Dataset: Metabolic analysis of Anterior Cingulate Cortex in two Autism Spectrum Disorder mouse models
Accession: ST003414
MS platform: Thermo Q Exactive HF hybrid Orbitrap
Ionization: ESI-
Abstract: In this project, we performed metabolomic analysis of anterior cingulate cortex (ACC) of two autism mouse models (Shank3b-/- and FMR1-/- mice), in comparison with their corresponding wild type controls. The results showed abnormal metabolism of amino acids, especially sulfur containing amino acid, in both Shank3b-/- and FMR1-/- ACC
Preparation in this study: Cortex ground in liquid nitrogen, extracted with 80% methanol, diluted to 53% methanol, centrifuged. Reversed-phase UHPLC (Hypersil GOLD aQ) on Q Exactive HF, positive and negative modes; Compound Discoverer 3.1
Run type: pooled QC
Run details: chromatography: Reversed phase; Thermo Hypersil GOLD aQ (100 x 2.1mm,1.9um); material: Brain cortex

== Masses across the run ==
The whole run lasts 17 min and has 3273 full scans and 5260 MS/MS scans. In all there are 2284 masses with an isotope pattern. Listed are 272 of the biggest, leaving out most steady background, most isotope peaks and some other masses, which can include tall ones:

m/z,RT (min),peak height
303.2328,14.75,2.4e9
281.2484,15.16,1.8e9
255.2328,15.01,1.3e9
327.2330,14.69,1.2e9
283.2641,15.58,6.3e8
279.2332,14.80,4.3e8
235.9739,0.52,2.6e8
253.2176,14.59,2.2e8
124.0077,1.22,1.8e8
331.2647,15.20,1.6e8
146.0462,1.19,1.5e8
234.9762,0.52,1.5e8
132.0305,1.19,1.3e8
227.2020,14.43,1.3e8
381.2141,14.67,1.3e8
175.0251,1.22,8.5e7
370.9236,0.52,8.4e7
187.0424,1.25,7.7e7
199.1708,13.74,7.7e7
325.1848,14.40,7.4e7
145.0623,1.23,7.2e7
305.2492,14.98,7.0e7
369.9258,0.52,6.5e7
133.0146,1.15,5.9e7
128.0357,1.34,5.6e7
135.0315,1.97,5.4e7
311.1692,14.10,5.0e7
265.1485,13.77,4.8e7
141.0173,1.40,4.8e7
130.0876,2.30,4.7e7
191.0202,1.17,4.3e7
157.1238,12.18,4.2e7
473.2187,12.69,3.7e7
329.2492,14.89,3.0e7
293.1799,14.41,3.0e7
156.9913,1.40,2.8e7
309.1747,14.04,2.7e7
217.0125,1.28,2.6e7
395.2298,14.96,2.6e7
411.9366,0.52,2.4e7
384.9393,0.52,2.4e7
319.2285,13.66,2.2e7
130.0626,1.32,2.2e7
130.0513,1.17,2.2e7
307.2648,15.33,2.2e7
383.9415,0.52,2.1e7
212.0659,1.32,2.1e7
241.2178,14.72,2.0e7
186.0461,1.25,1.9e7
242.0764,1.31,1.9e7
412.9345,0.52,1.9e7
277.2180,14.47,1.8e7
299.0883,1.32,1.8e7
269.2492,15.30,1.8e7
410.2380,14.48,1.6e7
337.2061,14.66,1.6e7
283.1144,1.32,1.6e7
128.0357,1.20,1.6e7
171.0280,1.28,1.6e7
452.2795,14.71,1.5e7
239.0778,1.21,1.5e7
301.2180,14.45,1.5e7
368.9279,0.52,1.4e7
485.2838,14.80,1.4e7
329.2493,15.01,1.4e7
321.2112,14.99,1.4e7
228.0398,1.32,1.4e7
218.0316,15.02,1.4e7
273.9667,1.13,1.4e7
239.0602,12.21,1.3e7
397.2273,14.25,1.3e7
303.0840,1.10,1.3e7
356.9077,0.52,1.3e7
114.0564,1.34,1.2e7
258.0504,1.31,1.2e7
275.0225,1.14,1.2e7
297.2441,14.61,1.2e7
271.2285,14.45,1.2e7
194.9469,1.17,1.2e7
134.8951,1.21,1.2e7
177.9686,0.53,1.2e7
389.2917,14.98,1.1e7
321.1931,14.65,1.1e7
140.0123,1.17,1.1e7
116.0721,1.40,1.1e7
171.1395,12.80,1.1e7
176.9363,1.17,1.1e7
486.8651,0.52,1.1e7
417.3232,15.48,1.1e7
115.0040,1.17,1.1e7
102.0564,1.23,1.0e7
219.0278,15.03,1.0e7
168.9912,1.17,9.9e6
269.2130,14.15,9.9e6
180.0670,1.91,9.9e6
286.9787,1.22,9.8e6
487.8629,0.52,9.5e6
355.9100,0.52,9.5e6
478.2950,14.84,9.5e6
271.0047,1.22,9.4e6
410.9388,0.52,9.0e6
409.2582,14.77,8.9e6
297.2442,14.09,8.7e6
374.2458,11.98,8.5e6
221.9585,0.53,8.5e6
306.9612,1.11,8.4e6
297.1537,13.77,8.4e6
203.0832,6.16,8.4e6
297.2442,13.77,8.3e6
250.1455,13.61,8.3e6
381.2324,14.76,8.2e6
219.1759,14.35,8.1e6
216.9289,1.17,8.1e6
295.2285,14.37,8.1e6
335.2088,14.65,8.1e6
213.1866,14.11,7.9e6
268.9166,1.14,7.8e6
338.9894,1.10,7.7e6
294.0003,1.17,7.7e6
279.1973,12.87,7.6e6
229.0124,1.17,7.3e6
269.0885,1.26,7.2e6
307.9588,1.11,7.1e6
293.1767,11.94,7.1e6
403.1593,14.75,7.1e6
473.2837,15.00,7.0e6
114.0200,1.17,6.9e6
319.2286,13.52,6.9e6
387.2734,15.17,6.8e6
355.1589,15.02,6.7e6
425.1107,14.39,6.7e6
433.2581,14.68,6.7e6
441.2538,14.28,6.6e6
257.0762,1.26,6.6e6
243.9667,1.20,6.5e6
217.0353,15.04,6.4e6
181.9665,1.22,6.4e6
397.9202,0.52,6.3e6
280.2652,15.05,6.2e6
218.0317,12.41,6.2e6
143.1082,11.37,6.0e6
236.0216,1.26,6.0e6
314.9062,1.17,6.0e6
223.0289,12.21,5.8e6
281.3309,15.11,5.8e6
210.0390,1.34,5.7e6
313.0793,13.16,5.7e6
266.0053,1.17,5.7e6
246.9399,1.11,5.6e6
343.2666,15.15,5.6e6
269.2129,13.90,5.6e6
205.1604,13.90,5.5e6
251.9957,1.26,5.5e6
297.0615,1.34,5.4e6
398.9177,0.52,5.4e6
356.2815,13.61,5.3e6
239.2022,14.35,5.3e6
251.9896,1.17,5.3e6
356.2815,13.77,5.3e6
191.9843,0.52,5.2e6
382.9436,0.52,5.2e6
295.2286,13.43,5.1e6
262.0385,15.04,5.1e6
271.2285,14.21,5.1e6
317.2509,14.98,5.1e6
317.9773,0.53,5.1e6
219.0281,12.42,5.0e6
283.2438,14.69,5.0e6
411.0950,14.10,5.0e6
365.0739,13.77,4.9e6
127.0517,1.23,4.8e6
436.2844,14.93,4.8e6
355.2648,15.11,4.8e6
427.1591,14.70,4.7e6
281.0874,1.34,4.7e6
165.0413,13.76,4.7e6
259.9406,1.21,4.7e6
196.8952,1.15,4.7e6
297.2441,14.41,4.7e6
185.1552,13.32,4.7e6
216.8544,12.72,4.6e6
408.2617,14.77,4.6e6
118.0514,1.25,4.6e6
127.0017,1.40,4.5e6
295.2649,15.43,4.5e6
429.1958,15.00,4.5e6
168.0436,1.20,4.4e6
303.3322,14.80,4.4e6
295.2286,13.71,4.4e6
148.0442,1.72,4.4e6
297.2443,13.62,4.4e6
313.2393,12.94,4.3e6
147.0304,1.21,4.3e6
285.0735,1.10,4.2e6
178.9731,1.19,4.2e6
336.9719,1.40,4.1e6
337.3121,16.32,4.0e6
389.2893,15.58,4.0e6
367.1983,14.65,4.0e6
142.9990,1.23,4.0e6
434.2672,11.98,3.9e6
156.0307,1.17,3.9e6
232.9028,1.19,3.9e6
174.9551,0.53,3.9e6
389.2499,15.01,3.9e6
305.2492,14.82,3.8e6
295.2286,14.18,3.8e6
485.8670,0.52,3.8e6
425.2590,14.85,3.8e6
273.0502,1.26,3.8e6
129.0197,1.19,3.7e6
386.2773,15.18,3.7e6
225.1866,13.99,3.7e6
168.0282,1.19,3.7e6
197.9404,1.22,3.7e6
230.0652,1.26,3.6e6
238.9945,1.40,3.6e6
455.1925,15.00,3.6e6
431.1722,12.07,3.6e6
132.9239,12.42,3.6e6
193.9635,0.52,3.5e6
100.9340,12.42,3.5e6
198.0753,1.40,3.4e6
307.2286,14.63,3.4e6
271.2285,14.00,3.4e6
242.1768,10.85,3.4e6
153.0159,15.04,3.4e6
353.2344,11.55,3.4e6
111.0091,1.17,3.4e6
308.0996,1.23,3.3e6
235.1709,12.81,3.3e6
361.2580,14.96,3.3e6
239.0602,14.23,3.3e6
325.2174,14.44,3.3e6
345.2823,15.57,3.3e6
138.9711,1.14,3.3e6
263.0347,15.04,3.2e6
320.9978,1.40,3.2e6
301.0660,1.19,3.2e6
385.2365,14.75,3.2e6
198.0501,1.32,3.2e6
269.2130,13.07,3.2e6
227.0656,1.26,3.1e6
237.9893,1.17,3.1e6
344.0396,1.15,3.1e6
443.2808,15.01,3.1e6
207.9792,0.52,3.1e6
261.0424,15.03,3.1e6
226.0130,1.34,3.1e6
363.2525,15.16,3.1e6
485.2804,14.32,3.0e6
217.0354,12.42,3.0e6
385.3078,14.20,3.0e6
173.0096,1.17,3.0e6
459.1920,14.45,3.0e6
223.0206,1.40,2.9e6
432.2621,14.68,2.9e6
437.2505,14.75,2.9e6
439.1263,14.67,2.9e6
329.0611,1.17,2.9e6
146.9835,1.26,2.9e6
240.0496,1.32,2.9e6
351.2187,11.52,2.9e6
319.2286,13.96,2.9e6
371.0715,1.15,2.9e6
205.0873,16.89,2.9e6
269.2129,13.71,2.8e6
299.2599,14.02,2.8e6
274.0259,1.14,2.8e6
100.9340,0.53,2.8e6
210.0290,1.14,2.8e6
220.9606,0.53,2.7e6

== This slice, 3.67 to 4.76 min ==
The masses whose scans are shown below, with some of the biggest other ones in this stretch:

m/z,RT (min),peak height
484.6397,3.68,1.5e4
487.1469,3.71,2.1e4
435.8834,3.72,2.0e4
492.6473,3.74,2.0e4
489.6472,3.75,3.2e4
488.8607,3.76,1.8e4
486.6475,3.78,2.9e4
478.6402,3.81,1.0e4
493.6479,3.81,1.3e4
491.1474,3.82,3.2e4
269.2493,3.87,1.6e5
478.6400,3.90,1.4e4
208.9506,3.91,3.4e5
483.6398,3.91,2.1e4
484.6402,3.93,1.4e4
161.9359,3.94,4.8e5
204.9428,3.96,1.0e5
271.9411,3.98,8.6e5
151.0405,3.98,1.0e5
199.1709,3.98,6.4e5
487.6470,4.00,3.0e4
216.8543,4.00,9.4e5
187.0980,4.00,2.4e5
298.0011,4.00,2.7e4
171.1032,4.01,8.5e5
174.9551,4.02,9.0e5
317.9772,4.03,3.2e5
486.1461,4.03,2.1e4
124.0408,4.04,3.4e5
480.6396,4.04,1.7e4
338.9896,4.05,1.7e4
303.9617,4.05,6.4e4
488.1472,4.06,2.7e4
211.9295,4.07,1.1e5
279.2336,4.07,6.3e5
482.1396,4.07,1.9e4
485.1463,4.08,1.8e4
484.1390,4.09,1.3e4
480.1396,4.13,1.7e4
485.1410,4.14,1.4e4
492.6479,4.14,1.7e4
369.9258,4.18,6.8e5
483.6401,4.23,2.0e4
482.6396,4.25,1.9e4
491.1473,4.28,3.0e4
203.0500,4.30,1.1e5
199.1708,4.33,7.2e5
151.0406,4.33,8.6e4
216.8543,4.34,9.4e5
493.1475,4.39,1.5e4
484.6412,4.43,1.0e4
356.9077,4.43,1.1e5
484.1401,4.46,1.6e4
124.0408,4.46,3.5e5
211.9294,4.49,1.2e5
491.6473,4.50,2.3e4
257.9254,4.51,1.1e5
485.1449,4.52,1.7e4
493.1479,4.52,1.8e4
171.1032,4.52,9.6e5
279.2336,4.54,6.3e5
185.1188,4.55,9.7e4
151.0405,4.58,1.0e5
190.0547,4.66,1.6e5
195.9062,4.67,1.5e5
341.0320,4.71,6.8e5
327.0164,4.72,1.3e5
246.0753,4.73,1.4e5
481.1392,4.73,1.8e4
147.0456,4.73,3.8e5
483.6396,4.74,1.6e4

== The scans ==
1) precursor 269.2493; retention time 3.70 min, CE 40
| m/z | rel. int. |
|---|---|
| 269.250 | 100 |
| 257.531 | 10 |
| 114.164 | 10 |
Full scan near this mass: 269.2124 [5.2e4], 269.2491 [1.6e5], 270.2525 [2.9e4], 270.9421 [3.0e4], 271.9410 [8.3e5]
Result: Tentative composition C17H33O2-. A better scan would help confirm this.

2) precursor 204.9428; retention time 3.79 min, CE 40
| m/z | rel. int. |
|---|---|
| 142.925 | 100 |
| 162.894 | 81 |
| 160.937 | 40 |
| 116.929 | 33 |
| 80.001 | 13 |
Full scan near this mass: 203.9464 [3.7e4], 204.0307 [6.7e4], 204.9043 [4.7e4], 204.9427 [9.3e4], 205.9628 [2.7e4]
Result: Likely inorganic or metal-containing ion.

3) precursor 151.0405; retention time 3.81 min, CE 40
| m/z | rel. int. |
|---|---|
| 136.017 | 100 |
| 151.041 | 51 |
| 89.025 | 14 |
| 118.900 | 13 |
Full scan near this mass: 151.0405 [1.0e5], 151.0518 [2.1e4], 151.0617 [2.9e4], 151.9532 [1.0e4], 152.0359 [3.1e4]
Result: Likely formula C8H8O3 ([M-H]-, ion C8H7O3-).
Candidates for C8H8O3 [M-H]-, with the chance of each:
  Vanillin, COc1cc(C=O)ccc1O: 0.14
  Methyl salicylate, COC(=O)c1ccccc1O: 0.11
  2-hydroxy-4-methoxybenzaldehyde, COc1ccc(C=O)c(O)c1: 0.06
  none of these: 0.69
Fragment ions:
  136.017 C7H4O3-•
  151.041 precursor

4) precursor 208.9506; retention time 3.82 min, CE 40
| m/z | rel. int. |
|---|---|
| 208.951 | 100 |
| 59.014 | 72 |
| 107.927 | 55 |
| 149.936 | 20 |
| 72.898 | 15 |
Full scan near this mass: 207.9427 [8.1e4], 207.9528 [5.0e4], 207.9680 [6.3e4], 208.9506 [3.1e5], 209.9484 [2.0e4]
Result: Likely inorganic or metal-containing ion. A better scan would help confirm this.

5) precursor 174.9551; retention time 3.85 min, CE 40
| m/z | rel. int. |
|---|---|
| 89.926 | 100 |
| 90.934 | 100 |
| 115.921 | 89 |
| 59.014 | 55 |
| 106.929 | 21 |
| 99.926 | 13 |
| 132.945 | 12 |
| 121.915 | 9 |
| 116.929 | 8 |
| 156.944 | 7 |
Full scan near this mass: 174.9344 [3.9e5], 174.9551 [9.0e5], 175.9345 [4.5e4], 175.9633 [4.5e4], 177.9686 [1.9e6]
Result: Likely inorganic or metal-containing ion.

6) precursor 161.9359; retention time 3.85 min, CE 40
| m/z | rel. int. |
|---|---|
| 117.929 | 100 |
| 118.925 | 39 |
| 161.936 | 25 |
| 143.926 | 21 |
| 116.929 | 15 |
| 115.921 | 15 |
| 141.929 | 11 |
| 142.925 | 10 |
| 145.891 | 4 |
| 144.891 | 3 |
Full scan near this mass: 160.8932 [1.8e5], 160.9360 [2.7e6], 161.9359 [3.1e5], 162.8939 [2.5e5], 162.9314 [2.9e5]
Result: Likely inorganic or metal-containing ion.

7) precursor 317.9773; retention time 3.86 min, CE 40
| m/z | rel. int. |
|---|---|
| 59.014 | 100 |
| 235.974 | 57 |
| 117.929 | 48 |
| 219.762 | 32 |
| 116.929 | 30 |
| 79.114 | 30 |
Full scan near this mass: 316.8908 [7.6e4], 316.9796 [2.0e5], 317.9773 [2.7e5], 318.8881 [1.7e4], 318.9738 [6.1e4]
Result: Likely inorganic or metal-containing ion.

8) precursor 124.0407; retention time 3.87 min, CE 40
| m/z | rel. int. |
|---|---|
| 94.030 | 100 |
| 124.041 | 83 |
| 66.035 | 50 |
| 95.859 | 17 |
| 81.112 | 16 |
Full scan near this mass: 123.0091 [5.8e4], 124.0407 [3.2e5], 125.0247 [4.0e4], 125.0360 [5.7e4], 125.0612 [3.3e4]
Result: Likely formula C6H7NO2 ([M-H]-, ion C6H6NO2-).
Candidates for C6H7NO2 [M-H]-, with the chance of each:
  5-(hydroxymethyl)-1H-pyrrole-2-carbaldehyde, O=Cc1ccc(CO)[nH]1: 0.14
  3-Hydroxypyridine-2-methanol, OCc1ncccc1O: 0.04
  none of these: 0.82
Fragment ions:
  66.035 C4H4N-
  94.030 C5H4NO-
  124.041 precursor

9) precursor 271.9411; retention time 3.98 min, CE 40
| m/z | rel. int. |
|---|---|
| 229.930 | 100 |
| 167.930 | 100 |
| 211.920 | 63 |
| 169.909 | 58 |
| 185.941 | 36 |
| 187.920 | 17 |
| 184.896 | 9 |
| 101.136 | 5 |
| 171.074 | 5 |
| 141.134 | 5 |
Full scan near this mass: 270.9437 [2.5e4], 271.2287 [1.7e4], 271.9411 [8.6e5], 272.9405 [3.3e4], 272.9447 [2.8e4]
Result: Likely inorganic or metal-containing ion.

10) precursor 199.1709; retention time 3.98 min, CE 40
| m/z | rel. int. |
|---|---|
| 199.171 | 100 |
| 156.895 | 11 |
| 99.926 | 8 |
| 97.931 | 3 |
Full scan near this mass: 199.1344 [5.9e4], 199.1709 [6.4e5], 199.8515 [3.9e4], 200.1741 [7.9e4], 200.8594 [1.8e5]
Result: Tentative composition C12H23O2-.

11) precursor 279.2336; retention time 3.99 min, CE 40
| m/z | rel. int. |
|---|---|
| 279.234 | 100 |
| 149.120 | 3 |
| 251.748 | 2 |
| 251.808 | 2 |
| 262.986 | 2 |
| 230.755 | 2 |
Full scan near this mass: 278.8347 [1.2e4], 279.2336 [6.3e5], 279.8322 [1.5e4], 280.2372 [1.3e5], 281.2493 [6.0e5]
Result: Tentative composition C18H31O2-.

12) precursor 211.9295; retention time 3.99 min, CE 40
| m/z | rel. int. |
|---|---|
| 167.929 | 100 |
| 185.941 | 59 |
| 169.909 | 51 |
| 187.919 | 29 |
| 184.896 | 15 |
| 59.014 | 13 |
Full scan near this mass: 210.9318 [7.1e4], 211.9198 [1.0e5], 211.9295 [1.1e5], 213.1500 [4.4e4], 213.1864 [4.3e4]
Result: Likely inorganic or metal-containing ion.

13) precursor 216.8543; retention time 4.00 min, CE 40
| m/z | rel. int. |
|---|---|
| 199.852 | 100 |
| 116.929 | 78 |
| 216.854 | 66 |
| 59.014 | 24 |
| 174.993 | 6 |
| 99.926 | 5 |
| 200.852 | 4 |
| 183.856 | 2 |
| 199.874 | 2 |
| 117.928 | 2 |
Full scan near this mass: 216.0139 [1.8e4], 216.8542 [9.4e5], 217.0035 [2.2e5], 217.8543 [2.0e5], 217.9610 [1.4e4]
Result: Likely inorganic or metal-containing ion.

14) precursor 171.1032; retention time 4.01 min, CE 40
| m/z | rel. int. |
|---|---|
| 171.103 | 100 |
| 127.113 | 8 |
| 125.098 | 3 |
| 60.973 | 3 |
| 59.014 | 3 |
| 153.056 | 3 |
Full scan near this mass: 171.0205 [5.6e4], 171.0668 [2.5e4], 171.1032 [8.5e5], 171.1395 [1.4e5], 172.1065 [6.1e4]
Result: The ion is C9H15O3-.
Fragment ions:
  59.014 C2H3O2-
  125.098 C8H13O-
  127.113 C8H15O-
  171.103 precursor

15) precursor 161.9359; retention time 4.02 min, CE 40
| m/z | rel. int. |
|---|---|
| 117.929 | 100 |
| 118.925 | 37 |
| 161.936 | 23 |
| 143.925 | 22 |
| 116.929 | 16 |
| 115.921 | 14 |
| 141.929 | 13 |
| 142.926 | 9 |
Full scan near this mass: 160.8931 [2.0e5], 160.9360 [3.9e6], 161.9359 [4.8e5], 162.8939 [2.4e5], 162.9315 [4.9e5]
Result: Likely inorganic or metal-containing ion.

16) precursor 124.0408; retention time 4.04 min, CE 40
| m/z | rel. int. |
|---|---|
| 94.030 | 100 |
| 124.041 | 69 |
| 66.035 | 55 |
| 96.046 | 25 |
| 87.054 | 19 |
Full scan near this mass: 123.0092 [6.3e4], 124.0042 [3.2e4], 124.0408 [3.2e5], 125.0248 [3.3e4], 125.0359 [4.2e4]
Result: Likely formula C6H7NO2 ([M-H]-, ion C6H6NO2-). Likely class: Organooxygen compounds.
Candidates for C6H7NO2 [M-H]-, with the chance of each:
  5-(hydroxymethyl)-1H-pyrrole-2-carbaldehyde, O=Cc1ccc(CO)[nH]1: 0.24
  4-(hydroxymethyl)-1H-pyrrole-2-carbaldehyde, O=Cc1cc(CO)c[nH]1: 0.13
  3-(hydroxymethyl)-1H-pyrrole-2-carbaldehyde, O=Cc1[nH]ccc1CO: 0.09
  none of these: 0.54
Fragment ions:
  66.035 C4H4N-
  94.030 C5H4NO-
  96.046 C5H6NO-
  124.041 precursor

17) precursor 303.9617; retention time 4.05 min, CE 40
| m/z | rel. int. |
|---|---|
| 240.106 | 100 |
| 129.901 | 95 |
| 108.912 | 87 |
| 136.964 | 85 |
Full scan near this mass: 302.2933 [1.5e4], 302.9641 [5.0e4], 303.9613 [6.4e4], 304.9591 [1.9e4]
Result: Likely inorganic or metal-containing ion.

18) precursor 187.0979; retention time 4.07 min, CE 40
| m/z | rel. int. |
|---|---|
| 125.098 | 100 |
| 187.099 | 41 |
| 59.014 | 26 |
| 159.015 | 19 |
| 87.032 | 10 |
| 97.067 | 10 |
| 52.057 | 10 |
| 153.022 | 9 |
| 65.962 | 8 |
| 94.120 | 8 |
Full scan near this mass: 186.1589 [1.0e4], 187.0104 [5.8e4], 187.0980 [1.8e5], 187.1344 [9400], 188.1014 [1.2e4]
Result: The ion is C9H15O4-.
Fragment ions:
  59.014 C2H3O2-
  97.067 C6H9O-
  125.098 C8H13O-
  187.099 precursor

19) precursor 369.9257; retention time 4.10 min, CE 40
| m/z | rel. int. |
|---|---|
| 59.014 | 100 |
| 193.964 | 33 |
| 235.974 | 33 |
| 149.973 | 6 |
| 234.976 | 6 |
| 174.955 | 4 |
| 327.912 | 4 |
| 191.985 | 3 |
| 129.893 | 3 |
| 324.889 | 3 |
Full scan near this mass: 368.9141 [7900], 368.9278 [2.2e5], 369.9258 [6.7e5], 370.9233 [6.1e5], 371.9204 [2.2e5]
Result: Likely inorganic or metal-containing ion.

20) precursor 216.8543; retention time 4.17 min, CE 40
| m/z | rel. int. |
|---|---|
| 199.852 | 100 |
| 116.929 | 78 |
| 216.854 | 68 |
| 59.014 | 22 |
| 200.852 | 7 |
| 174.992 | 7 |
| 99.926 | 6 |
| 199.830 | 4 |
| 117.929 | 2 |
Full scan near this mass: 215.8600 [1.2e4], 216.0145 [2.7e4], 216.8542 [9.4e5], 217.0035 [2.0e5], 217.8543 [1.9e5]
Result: Likely inorganic or metal-containing ion.

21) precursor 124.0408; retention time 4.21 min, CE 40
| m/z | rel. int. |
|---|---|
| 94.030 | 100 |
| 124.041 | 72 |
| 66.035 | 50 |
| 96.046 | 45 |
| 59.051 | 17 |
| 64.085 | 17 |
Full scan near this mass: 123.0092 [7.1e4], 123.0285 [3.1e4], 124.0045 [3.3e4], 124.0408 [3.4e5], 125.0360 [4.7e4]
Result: Likely formula C6H7NO2 ([M-H]-, ion C6H6NO2-). Likely class: Organooxygen compounds.
Candidates for C6H7NO2 [M-H]-, with the chance of each:
  5-(hydroxymethyl)-1H-pyrrole-2-carbaldehyde, O=Cc1ccc(CO)[nH]1: 0.24
  4-(hydroxymethyl)-1H-pyrrole-2-carbaldehyde, O=Cc1cc(CO)c[nH]1: 0.13
  3-(hydroxymethyl)-1H-pyrrole-2-carbaldehyde, O=Cc1[nH]ccc1CO: 0.09
  none of these: 0.54
Fragment ions:
  66.035 C4H4N-
  94.030 C5H4NO-
  96.046 C5H6NO-
  124.041 precursor

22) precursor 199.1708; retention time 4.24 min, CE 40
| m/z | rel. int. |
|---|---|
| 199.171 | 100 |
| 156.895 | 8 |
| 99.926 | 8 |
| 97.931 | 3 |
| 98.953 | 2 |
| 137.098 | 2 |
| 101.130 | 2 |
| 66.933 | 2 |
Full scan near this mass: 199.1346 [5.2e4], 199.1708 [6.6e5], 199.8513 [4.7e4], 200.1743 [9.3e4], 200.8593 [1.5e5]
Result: Tentative composition C12H23O2-.

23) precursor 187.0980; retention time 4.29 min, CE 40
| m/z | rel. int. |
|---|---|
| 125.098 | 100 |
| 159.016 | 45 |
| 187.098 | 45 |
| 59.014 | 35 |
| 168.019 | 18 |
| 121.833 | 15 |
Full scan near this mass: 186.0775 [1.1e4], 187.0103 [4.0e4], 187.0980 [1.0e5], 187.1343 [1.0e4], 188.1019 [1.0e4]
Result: The ion is C9H15O4-.
Fragment ions:
  59.014 C2H3O2-
  125.098 C8H13O-
  187.098 precursor

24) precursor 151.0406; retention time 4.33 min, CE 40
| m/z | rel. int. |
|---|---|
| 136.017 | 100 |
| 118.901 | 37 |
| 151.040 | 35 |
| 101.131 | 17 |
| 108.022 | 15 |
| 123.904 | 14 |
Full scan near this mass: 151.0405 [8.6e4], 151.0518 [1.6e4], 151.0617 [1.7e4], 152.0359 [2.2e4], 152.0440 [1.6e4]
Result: Likely formula C8H8O3 ([M-H]-, ion C8H7O3-).
Candidates for C8H8O3 [M-H]-, with the chance of each:
  Methyl salicylate, COC(=O)c1ccccc1O: 0.07
  Vanillin, COc1cc(C=O)ccc1O: 0.06
  2-hydroxy-4-methoxybenzaldehyde, COc1ccc(C=O)c(O)c1: 0.05
  none of these: 0.82
Fragment ions:
  108.022 C6H4O2-•
  136.017 C7H4O3-•
  151.040 precursor

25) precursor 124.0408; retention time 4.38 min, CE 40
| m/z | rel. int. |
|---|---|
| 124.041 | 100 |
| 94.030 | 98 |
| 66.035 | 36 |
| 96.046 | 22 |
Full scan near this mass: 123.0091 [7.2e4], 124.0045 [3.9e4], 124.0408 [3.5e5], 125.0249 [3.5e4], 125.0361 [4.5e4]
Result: Likely formula C6H7NO2 ([M-H]-, ion C6H6NO2-).
Candidates for C6H7NO2 [M-H]-, with the chance of each:
  5-(hydroxymethyl)-1H-pyrrole-2-carbaldehyde, O=Cc1ccc(CO)[nH]1: 0.24
  4-(hydroxymethyl)-1H-pyrrole-2-carbaldehyde, O=Cc1cc(CO)c[nH]1: 0.13
  3-(hydroxymethyl)-1H-pyrrole-2-carbaldehyde, O=Cc1[nH]ccc1CO: 0.09
  none of these: 0.54
Fragment ions:
  66.035 C4H4N-
  94.030 C5H4NO-
  96.046 C5H6NO-
  124.041 precursor

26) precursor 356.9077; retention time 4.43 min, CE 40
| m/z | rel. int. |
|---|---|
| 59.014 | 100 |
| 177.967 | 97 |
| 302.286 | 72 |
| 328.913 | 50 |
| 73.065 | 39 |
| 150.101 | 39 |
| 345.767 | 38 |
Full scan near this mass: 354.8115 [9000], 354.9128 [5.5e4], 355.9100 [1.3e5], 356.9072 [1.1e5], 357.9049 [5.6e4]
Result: Likely inorganic or metal-containing ion. A better scan would help confirm this.

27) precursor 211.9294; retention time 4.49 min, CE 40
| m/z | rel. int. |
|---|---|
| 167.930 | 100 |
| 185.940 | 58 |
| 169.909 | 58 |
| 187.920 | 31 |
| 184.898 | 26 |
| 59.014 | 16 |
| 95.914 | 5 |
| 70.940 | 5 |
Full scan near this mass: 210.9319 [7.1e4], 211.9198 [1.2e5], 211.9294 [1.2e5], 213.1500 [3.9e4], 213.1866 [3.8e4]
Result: Likely inorganic or metal-containing ion. The spectrum may be mixed.

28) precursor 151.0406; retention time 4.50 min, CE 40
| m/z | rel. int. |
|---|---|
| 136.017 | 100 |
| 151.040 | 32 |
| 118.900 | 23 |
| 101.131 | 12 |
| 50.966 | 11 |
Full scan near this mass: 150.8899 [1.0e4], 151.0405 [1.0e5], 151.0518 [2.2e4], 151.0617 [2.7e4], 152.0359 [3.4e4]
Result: Likely formula C8H8O3 ([M-H]-, ion C8H7O3-).
Candidates for C8H8O3 [M-H]-, with the chance of each:
  Methyl salicylate, COC(=O)c1ccccc1O: 0.09
  Vanillin, COc1cc(C=O)ccc1O: 0.07
  2-hydroxy-4-methoxybenzaldehyde, COc1ccc(C=O)c(O)c1: 0.05
  none of these: 0.79
Fragment ions:
  136.017 C7H4O3-•
  151.040 precursor

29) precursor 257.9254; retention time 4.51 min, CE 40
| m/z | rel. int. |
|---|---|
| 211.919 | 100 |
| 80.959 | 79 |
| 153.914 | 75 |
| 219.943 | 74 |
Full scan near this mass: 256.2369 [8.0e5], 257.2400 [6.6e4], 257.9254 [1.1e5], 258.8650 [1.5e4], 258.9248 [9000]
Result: Likely inorganic or metal-containing ion.

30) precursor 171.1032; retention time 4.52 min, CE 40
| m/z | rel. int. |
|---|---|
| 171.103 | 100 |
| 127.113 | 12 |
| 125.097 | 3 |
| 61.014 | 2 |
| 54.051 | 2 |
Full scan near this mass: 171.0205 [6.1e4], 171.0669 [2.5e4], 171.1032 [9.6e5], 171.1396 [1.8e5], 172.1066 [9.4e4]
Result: The ion is C9H15O3-.
Fragment ions:
  125.097 C8H13O-
  127.113 C8H15O-
  171.103 precursor

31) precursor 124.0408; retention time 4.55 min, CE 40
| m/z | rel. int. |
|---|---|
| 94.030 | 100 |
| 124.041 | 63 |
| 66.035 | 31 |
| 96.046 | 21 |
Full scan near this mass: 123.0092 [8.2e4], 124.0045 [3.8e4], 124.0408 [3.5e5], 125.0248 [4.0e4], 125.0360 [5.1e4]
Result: Likely formula C6H7NO2 ([M-H]-, ion C6H6NO2-). Likely class: Organooxygen compounds.
Candidates for C6H7NO2 [M-H]-, with the chance of each:
  5-(hydroxymethyl)-1H-pyrrole-2-carbaldehyde, O=Cc1ccc(CO)[nH]1: 0.24
  4-(hydroxymethyl)-1H-pyrrole-2-carbaldehyde, O=Cc1cc(CO)c[nH]1: 0.13
  3-(hydroxymethyl)-1H-pyrrole-2-carbaldehyde, O=Cc1[nH]ccc1CO: 0.09
  none of these: 0.54
Fragment ions:
  66.035 C4H4N-
  94.030 C5H4NO-
  96.046 C5H6NO-
  124.041 precursor

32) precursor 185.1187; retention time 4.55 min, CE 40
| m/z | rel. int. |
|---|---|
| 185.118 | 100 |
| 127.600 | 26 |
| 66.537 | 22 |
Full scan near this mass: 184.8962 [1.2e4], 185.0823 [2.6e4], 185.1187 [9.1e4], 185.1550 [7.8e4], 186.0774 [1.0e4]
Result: Tentative composition C10H17O3-. A better scan would help confirm this. The spectrum may be mixed.

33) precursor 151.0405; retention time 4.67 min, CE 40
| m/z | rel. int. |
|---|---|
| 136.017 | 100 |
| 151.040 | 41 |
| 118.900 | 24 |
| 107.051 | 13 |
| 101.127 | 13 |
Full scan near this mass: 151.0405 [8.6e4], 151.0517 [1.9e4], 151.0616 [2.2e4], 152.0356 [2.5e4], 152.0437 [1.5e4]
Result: Likely formula C8H8O3 ([M-H]-, ion C8H7O3-).
Candidates for C8H8O3 [M-H]-, with the chance of each:
  Methyl salicylate, COC(=O)c1ccccc1O: 0.09
  Vanillin, COc1cc(C=O)ccc1O: 0.07
  2-hydroxy-4-methoxybenzaldehyde, COc1ccc(C=O)c(O)c1: 0.05
  none of these: 0.79
Fragment ions:
  107.051 C7H7O-
  136.017 C7H4O3-•
  151.040 precursor

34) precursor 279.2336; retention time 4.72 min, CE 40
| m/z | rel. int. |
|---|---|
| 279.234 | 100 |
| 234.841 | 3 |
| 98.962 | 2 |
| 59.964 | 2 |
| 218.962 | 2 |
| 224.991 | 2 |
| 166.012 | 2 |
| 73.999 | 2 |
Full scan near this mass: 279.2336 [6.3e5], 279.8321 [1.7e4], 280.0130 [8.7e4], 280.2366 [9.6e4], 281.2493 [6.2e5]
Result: Tentative composition C18H31O2-.

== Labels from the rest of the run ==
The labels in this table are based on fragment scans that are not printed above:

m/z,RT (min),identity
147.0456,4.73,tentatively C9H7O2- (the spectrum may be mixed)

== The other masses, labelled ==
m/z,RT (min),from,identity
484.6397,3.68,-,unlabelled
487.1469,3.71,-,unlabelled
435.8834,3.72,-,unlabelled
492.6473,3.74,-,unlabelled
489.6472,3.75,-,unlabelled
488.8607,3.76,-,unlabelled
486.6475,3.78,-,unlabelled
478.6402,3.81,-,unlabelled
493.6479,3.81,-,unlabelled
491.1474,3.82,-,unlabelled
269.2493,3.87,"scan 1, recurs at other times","tentatively C17H33O2- (perhaps background, or a peak's tail)"
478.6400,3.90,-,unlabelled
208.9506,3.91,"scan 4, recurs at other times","probably an inorganic or metal-containing ion (perhaps background, or a peak's tail)"
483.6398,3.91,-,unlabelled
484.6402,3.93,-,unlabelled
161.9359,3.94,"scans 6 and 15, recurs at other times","probably an inorganic or metal-containing ion (perhaps background, or a peak's tail)"
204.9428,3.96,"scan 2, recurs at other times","probably an inorganic or metal-containing ion (perhaps background, or a peak's tail)"
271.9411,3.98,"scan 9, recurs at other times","probably an inorganic or metal-containing ion (perhaps background, or a peak's tail)"
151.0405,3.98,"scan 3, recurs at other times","probably C8H8O3 [M-H]- (perhaps background, or a peak's tail)"
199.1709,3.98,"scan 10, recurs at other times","tentatively C12H23O2- (perhaps background, or a peak's tail)"
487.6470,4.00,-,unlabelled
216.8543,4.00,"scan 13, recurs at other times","probably an inorganic or metal-containing ion (perhaps background, or a peak's tail)"
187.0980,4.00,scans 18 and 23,C9H15O4-
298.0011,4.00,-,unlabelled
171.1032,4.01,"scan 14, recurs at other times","C9H15O3- (perhaps background, or a peak's tail)"
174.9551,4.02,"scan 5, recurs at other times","probably an inorganic or metal-containing ion (perhaps background, or a peak's tail)"
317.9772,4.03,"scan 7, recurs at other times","probably an inorganic or metal-containing ion (perhaps background, or a peak's tail)"
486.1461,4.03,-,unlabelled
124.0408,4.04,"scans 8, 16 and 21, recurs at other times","probably C6H7NO2 [M-H]- (perhaps background, or a peak's tail)"
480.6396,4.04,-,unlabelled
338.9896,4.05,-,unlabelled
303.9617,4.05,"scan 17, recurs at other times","probably an inorganic or metal-containing ion (perhaps background, or a peak's tail)"
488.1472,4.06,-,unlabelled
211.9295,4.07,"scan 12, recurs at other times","probably an inorganic or metal-containing ion (perhaps background, or a peak's tail)"
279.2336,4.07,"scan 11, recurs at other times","tentatively C18H31O2- (perhaps background, or a peak's tail)"
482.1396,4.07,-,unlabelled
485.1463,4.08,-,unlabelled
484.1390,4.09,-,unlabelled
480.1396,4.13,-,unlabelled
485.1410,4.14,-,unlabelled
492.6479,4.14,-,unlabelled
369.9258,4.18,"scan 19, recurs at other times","probably an inorganic or metal-containing ion (perhaps background, or a peak's tail)"
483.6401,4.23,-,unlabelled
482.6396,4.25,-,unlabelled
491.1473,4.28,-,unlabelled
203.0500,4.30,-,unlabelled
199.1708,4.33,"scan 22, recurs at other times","tentatively C12H23O2- (perhaps background, or a peak's tail)"
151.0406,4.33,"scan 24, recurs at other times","probably C8H8O3 [M-H]- (perhaps background, or a peak's tail)"
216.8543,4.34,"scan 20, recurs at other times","probably an inorganic or metal-containing ion (perhaps background, or a peak's tail)"
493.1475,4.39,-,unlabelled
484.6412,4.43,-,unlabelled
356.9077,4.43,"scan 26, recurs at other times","probably an inorganic or metal-containing ion (perhaps background, or a peak's tail)"
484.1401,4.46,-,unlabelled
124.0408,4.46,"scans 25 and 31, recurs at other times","probably C6H7NO2 [M-H]- (perhaps background, or a peak's tail)"
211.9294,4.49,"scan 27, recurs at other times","probably an inorganic or metal-containing ion (perhaps background, or a peak's tail)"
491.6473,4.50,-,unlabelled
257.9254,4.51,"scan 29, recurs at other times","probably an inorganic or metal-containing ion (perhaps background, or a peak's tail)"
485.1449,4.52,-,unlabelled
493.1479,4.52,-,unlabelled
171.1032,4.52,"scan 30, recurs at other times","C9H15O3- (perhaps background, or a peak's tail)"
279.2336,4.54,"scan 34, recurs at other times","tentatively C18H31O2- (perhaps background, or a peak's tail)"
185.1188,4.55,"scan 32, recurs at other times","tentatively C10H17O3- (the spectrum may be mixed) (perhaps background, or a peak's tail)"
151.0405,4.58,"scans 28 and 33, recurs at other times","probably C8H8O3 [M-H]- (perhaps background, or a peak's tail)"
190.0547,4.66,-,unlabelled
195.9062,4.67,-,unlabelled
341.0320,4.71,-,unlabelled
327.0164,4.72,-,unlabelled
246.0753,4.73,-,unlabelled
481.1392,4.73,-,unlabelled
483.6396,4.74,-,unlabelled